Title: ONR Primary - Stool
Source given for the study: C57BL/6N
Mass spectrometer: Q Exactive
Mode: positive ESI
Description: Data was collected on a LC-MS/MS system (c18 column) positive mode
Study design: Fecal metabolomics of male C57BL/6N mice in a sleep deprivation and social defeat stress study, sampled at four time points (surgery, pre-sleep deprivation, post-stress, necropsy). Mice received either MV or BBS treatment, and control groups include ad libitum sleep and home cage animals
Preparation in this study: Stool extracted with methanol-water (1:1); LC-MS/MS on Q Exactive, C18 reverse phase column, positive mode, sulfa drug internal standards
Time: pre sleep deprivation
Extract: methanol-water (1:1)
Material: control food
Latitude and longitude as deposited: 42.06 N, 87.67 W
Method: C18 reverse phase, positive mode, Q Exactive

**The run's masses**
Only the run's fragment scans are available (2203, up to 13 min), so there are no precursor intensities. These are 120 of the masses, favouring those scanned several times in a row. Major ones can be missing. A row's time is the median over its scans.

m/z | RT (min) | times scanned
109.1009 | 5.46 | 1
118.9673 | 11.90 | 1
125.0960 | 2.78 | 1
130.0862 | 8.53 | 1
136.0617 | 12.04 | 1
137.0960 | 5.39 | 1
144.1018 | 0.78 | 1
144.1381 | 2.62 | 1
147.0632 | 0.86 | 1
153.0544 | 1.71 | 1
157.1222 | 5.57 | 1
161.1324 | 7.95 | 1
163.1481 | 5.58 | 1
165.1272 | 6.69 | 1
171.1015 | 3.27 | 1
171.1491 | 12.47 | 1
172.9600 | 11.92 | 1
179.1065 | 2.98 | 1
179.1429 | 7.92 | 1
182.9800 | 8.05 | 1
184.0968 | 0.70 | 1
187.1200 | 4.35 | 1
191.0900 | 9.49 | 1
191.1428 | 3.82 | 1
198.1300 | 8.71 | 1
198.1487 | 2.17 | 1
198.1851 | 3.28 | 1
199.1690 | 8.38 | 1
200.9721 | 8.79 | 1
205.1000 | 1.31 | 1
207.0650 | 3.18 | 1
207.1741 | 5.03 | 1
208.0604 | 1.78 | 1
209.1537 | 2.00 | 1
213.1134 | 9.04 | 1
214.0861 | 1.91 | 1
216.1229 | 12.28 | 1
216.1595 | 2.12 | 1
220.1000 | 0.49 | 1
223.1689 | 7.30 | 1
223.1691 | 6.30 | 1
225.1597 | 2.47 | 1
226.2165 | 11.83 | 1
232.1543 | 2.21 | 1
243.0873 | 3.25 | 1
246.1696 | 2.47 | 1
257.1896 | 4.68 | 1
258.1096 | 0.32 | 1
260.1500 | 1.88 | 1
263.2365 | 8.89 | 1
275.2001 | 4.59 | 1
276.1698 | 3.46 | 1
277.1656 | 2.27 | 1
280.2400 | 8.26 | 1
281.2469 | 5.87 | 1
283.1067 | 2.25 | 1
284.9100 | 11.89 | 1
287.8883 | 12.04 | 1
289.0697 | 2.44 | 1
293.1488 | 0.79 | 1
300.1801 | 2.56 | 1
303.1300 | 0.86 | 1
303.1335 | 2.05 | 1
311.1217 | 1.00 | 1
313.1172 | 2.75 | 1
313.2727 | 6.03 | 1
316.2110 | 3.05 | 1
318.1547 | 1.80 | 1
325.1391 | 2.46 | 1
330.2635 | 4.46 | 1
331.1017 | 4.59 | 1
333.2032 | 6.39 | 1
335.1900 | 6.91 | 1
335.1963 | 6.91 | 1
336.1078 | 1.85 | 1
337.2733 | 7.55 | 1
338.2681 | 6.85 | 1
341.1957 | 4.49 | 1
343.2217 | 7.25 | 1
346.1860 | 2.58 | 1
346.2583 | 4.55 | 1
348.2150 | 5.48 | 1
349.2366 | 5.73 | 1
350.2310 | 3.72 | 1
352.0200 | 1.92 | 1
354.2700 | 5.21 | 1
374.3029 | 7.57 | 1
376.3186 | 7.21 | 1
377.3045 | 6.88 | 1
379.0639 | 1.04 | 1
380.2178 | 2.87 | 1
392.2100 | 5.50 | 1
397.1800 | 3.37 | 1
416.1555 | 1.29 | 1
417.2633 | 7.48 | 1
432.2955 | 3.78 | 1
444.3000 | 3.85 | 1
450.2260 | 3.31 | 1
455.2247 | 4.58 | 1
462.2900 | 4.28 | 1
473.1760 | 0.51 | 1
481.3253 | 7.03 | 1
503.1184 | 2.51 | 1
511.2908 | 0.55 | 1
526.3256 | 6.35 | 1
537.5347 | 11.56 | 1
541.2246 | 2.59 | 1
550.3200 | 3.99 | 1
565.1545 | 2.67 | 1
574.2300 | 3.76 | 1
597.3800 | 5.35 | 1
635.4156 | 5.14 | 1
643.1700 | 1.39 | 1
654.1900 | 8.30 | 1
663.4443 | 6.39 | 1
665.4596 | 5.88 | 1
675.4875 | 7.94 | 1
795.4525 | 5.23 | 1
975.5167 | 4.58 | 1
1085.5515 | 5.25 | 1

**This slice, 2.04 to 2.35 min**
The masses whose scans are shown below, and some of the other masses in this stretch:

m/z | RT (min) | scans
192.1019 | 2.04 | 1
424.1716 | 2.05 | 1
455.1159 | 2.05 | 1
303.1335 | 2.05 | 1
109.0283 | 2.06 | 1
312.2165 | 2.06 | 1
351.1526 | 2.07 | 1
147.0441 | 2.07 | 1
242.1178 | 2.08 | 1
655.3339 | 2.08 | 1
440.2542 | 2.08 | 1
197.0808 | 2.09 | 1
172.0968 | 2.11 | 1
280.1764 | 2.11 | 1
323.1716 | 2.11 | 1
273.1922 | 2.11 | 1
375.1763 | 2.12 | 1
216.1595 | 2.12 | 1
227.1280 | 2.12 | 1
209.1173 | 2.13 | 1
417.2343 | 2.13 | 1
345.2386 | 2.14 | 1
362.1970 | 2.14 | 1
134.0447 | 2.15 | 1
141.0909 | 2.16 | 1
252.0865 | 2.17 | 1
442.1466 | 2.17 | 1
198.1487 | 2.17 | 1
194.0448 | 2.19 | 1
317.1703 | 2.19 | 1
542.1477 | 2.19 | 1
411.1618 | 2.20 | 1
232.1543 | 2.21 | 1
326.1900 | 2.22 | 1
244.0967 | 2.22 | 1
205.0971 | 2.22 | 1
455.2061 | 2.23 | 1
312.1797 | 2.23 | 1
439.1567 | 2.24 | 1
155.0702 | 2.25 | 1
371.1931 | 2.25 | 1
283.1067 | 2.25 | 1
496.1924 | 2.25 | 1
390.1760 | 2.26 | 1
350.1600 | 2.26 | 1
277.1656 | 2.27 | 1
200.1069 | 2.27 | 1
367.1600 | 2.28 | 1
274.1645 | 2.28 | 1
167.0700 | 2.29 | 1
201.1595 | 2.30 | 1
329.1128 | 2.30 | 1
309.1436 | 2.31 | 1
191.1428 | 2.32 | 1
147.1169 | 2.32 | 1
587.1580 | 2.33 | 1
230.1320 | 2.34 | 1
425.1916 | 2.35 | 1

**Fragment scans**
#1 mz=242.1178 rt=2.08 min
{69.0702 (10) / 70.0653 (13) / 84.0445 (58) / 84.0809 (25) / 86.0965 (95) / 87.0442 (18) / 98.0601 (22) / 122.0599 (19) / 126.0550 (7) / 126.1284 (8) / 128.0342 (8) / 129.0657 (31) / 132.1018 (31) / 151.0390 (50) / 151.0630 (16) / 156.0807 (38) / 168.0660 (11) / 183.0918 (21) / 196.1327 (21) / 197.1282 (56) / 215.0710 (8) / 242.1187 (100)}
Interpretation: Fragments with one fitting formula: 156.0807 C11H10N+, 132.1018 C6H14NO2+, 86.0965 C5H12N+, 84.0809 C5H10N+, 84.0445 C4H6NO+. Commonly read as 86.0965 (leucine or isoleucine immonium), 84.0809 (lysine or pipecolate immonium), 84.0445 (glutamate or glutamine fragment), though other structures fit.

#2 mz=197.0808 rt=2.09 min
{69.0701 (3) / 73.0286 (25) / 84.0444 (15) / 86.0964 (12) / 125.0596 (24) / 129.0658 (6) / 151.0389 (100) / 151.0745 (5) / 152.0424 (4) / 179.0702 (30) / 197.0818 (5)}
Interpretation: C10H13O4+ fits the precursor's mass; [M+H]+ of C10H12O4. Structure not assigned.

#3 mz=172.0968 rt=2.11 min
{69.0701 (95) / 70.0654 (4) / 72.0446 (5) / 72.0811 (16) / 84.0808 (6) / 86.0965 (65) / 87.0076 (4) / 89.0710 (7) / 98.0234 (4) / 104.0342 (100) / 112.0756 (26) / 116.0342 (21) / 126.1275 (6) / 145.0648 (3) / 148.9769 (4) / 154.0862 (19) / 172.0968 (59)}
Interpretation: Composition C8H14NO3+; not identified further.

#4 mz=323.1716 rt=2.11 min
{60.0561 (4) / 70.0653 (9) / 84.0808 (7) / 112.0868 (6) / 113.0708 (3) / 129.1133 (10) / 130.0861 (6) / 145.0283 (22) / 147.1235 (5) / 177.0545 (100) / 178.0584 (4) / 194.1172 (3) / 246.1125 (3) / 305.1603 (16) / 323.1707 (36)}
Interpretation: Likely formula C15H22N4O4 ([M+H]+, ion C15H23N4O4+). Likely class: Cinnamic acids and derivatives.
Candidates for C15H22N4O4 [M+H]+, with the chance of each:
- COc1cc(C=CC(=O)NCCC(O)CNC(=N)N)ccc1O (in silico) (0.11)
- COc1cc(C=CC(=O)NCC(O)CCNC(=N)N)ccc1O (in silico) (0.03)
- other (0.86)

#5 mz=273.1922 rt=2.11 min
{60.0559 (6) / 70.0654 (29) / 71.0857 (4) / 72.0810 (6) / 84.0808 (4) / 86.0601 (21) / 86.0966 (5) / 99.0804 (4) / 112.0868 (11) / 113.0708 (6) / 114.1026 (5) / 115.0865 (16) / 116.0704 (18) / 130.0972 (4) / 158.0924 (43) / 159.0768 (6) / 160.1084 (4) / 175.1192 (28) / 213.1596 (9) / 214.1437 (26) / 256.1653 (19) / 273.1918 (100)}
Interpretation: Level 3: C12H24N4O3 | [M+H]+ | Arg-C6:0 or isomer | CCCCCC(=O)NC(CCCN=C(N)N)C(=O)O

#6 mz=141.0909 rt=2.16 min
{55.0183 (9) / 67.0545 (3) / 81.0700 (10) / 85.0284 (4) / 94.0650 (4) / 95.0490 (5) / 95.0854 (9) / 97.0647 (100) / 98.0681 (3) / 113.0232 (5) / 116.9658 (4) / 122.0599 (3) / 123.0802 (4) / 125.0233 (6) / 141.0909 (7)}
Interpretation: Composition C8H13O2+; not identified further.
Candidates for C8H12O2 [M+H]+, with the chance of each:
- CCCC=CC(=O)CC=O (in silico) (0.06)
- 5-oxooct-6-enal, CC=CC(=O)CCCC=O (0.04)
- other (0.90)

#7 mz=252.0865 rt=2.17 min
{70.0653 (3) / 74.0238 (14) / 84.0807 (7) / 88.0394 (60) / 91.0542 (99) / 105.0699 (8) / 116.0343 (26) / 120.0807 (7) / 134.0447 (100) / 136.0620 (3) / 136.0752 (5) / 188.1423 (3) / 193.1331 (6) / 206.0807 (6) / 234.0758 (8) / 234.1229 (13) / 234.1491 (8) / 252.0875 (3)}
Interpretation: C12H13NO5, seen as [M+H]+. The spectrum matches Phenylacetylaspartic acid, O=C(O)CC(NC(=O)Cc1ccccc1)C(=O)O (MSI level 2). Belongs to Organic acids and derivatives > Carboxylic acids and derivatives.

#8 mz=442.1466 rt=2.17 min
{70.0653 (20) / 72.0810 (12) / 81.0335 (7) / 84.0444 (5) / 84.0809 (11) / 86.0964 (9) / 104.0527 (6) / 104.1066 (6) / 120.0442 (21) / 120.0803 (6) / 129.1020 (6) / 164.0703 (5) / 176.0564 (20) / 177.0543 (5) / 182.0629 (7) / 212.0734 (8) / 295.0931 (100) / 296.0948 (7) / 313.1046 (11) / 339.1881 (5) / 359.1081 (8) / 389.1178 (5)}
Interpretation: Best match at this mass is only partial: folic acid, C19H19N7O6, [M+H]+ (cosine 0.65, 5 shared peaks). Ranked ion formulas (unconfirmed): C19H28N3O5S2+ 0.13. Neutral losses: C5H7NO3 to 313.1046. Fragments with one fitting formula: 86.0964 C5H12N+, 84.0809 C5H10N+, 81.0335 C5H5O+, 72.0810 C4H10N+, 70.0653 C4H8N+. Commonly read as 70.0653 (proline immonium), though other structures fit.

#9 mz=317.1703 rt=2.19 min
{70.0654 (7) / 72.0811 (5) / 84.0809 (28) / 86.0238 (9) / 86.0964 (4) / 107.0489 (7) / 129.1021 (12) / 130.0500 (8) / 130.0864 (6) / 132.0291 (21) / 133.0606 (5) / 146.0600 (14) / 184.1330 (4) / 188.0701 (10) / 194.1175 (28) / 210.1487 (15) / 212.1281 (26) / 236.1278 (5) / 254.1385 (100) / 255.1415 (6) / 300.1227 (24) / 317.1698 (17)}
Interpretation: Likely formula C14H24N2O6 ([M+H]+, ion C14H25N2O6+).

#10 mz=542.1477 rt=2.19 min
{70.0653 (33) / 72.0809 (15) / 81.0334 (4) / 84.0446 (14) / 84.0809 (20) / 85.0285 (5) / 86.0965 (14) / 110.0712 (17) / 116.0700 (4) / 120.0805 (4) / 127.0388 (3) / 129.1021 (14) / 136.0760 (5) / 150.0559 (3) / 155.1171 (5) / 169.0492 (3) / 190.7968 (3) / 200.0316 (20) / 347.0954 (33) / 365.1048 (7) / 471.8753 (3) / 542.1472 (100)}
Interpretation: Likely formula C21H29NO14 ([M+Na]+, ion C21H29NNaO14+). A better scan would help confirm this.
Candidates for C21H29NO14 [M+Na]+, with the chance of each:
- COc1ccc2c(c1)OC(OC1OC(COC3OC(CO)C(O)C(O)C3O)C(O)C(O)C1O)C(=O)N2 (in silico) (0.12)
- O=C1C(COC2OC(COC3OC(CO)C(O)C(O)C3O)C(O)C(O)C2O)Oc2ccccc2N1O (in silico) (0.03)
- other (0.85)

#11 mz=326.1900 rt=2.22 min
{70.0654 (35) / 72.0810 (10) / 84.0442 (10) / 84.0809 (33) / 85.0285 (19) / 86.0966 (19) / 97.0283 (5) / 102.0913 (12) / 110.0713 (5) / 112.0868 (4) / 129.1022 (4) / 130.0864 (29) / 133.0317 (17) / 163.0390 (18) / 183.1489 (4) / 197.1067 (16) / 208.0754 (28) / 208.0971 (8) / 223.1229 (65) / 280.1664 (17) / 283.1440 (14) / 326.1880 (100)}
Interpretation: Fragments with one fitting formula: 130.0864 C6H12NO2+, 86.0966 C5H12N+, 85.0285 C4H5O2+, 84.0809 C5H10N+, 70.0654 C4H8N+. Commonly read as 86.0966 (leucine or isoleucine immonium), 84.0809 (lysine or pipecolate immonium), 70.0654 (proline immonium), though other structures fit.

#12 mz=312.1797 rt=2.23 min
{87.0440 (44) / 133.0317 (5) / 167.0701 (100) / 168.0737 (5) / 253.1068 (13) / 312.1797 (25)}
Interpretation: Likely formula C16H26NO5 ([M]+, ion C16H26NO5+).

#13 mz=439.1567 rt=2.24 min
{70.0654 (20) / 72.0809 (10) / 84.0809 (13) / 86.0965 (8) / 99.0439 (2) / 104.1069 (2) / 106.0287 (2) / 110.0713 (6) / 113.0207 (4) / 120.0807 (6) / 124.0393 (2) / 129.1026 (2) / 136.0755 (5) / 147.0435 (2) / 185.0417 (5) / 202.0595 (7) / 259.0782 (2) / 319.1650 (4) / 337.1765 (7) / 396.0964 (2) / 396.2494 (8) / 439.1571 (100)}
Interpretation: Fragments with one fitting formula: 110.0713 C5H8N3+, 86.0965 C5H12N+, 84.0809 C5H10N+, 72.0809 C4H10N+, 70.0654 C4H8N+. Commonly read as 110.0713 (histidine immonium), 84.0809 (lysine or pipecolate immonium), 70.0654 (proline immonium), though other structures fit.

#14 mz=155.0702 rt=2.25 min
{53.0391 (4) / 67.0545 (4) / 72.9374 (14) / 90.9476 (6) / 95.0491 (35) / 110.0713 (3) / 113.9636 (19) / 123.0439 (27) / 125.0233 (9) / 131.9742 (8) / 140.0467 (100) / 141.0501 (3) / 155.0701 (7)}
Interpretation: Likely formula C8H10O3 ([M+H]+, ion C8H11O3+). Likely class: Phenols.
Candidates for C8H10O3 [M+H]+, with the chance of each:
- Syringol, COc1cccc(OC)c1O (0.49)
- 2,5-Dimethoxyphenol, COc1ccc(OC)c(O)c1 (0.05)
- other (0.46)

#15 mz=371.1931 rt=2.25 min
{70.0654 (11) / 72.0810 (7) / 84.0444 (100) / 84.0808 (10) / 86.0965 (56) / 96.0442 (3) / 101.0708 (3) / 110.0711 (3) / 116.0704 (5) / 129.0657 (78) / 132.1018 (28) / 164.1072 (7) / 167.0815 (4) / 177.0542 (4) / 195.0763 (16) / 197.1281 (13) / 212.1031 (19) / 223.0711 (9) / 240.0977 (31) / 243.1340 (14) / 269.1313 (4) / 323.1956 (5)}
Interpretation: Likely formula C16H26N4O6 ([M+H]+, ion C16H27N4O6+).
Candidates for C16H26N4O6 [M+H]+, with the chance of each:
- CC(C)CC(NC(=O)C(CCC(N)=O)NC(=O)C1CCC(=O)N1)C(=O)O (in silico) (0.09)
- CCC(C)C(NC(=O)C(CCC(N)=O)NC(=O)C1CCC(=O)N1)C(=O)O (in silico) (0.03)
- other (0.88)

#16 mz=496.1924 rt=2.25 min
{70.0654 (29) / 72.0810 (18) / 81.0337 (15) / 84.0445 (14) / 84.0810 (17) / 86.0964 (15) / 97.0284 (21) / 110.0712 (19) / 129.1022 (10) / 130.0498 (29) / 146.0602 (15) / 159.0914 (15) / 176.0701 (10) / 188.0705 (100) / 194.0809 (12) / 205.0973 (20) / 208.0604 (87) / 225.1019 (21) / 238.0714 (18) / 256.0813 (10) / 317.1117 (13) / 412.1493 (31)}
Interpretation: Likely formula C22H29N3O10 ([M+H]+, ion C22H30N3O10+). Likely class: Carboxylic acids and derivatives.
Candidates for C22H29N3O10 [M+H]+, with the chance of each:
- O=C(CCC(NCC(=O)C(O)C(O)C(O)CO)C(=O)O)NC(Cc1c[nH]c2ccccc12)C(=O)O (in silico) (0.09)
- O=C(CCC(NCC1(O)OC(CO)C(O)C1O)C(=O)O)NC(Cc1c[nH]c2ccccc12)C(=O)O (in silico) (0.04)
- other (0.87)

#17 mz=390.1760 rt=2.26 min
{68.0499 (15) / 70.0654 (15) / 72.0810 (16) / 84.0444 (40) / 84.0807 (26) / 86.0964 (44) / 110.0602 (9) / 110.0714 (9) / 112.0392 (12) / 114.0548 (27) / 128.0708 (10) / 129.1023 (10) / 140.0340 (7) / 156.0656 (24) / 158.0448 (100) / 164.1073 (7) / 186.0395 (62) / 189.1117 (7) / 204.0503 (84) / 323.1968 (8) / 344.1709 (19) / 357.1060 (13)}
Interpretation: Ion formula probably C17H28NO9+.

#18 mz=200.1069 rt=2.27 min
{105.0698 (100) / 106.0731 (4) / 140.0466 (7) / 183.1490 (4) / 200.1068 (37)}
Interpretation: Composition C13H14NO+; not identified further.

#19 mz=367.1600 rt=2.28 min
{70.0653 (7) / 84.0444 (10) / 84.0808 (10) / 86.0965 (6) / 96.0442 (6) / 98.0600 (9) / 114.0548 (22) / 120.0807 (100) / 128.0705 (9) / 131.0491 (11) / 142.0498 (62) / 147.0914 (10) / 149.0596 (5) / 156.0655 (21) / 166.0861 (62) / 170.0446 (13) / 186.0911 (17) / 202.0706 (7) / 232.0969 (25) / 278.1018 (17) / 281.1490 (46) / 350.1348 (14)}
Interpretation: Composition C16H23N4O6+; not identified further. Likely class: Carboxylic acids and derivatives.

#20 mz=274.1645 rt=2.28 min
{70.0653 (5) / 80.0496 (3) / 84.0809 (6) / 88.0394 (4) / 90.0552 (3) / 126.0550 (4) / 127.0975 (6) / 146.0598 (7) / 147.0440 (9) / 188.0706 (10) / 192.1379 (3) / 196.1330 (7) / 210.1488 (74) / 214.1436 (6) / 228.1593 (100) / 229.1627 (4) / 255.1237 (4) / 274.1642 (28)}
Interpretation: Likely formula C13H23NO5 ([M+H]+, ion C13H24NO5+). Likely class: Carboxylic acids and derivatives.

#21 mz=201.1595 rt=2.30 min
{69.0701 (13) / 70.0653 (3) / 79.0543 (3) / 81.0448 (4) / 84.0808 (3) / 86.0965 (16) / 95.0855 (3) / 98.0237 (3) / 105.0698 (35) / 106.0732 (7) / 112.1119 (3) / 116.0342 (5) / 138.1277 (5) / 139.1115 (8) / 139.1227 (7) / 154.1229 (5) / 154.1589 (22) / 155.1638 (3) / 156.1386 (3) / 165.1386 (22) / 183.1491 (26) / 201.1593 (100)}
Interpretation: Likely formula C10H20N2O2 ([M+H]+, ion C10H21N2O2+).

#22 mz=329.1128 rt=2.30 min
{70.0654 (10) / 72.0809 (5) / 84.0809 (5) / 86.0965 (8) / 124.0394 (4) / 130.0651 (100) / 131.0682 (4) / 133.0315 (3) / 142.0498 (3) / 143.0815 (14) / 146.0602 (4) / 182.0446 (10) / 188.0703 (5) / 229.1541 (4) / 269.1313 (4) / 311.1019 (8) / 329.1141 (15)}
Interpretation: Ion C17H17N2O5+; neutral C17H16N2O5, RDBE 11; structure open.

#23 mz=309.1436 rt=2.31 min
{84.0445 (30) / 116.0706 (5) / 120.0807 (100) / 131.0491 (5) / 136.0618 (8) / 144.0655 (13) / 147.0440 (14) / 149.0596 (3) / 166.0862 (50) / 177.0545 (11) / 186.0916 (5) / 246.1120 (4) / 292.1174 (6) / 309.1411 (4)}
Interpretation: Likely formula C15H20N2O5 ([M+H]+, ion C15H21N2O5+). Likely class: Carboxylic acids and derivatives.
Candidates for C15H20N2O5 [M+H]+, with the chance of each:
- COC(=O)C(N)CCC(=O)NC(Cc1ccccc1)C(=O)O (in silico) (0.15)
- other (0.85)

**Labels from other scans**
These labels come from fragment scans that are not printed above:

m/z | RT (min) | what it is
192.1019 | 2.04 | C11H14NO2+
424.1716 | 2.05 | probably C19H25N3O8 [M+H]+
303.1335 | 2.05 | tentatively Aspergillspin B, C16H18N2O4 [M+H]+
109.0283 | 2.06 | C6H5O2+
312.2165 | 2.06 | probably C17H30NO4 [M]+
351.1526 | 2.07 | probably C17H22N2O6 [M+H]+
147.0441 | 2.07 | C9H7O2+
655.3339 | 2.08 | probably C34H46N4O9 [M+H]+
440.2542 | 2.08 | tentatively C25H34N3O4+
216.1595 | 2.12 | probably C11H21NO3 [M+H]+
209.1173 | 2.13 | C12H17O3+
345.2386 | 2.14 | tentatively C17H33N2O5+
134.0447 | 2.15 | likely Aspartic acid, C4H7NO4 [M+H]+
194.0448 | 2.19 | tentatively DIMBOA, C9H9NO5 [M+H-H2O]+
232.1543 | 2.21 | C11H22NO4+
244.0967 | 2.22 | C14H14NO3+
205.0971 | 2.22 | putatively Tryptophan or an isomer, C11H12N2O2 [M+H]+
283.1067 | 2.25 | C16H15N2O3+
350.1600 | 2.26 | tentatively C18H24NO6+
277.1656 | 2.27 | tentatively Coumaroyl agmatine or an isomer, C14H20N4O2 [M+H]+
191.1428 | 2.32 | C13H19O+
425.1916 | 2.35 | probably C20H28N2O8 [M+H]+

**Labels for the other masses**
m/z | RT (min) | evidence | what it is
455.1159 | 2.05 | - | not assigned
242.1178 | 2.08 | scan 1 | not assigned
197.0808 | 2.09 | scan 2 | probably C10H12O4 [M+H]+
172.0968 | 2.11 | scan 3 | C8H14NO3+
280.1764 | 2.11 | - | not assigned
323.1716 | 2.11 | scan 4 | probably C15H22N4O4 [M+H]+
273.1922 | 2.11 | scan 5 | tentatively Arg-C6:0 or an isomer, C12H24N4O3 [M+H]+
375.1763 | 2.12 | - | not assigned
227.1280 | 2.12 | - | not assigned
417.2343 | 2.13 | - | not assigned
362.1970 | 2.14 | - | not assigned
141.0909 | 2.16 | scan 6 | C8H13O2+
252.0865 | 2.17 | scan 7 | putatively Phenylacetylaspartic acid, C12H13NO5 [M+H]+
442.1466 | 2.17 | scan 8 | not assigned
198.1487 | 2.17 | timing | probably [M+H-H2O]+ of the molecule that gives 216.1595 (C11H21NO3)
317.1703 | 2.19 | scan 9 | probably C14H24N2O6 [M+H]+
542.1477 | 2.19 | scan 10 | probably C21H29NO14 [M+Na]+
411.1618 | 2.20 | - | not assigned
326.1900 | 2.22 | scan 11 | not assigned
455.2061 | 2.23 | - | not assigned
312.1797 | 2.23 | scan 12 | probably C16H26NO5 [M]+
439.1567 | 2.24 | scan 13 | not assigned
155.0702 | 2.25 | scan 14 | probably C8H10O3 [M+H]+
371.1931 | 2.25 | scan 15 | probably C16H26N4O6 [M+H]+
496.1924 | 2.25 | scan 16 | probably C22H29N3O10 [M+H]+
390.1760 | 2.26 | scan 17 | tentatively C17H28NO9+
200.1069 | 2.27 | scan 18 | C13H14NO+
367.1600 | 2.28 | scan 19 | C16H23N4O6+
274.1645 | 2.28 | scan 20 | probably C13H23NO5 [M+H]+
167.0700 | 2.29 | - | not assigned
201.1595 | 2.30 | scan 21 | probably C10H20N2O2 [M+H]+
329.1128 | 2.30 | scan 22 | C17H17N2O5+
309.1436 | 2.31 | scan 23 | probably C15H20N2O5 [M+H]+
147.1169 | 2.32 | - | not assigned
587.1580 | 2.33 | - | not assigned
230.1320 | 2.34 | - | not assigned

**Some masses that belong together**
- At 2.12 min, 2 masses probably come from one molecule, C11H21NO3: 216.1595 [M+H]+ and 198.1487 [M+H-H2O]+.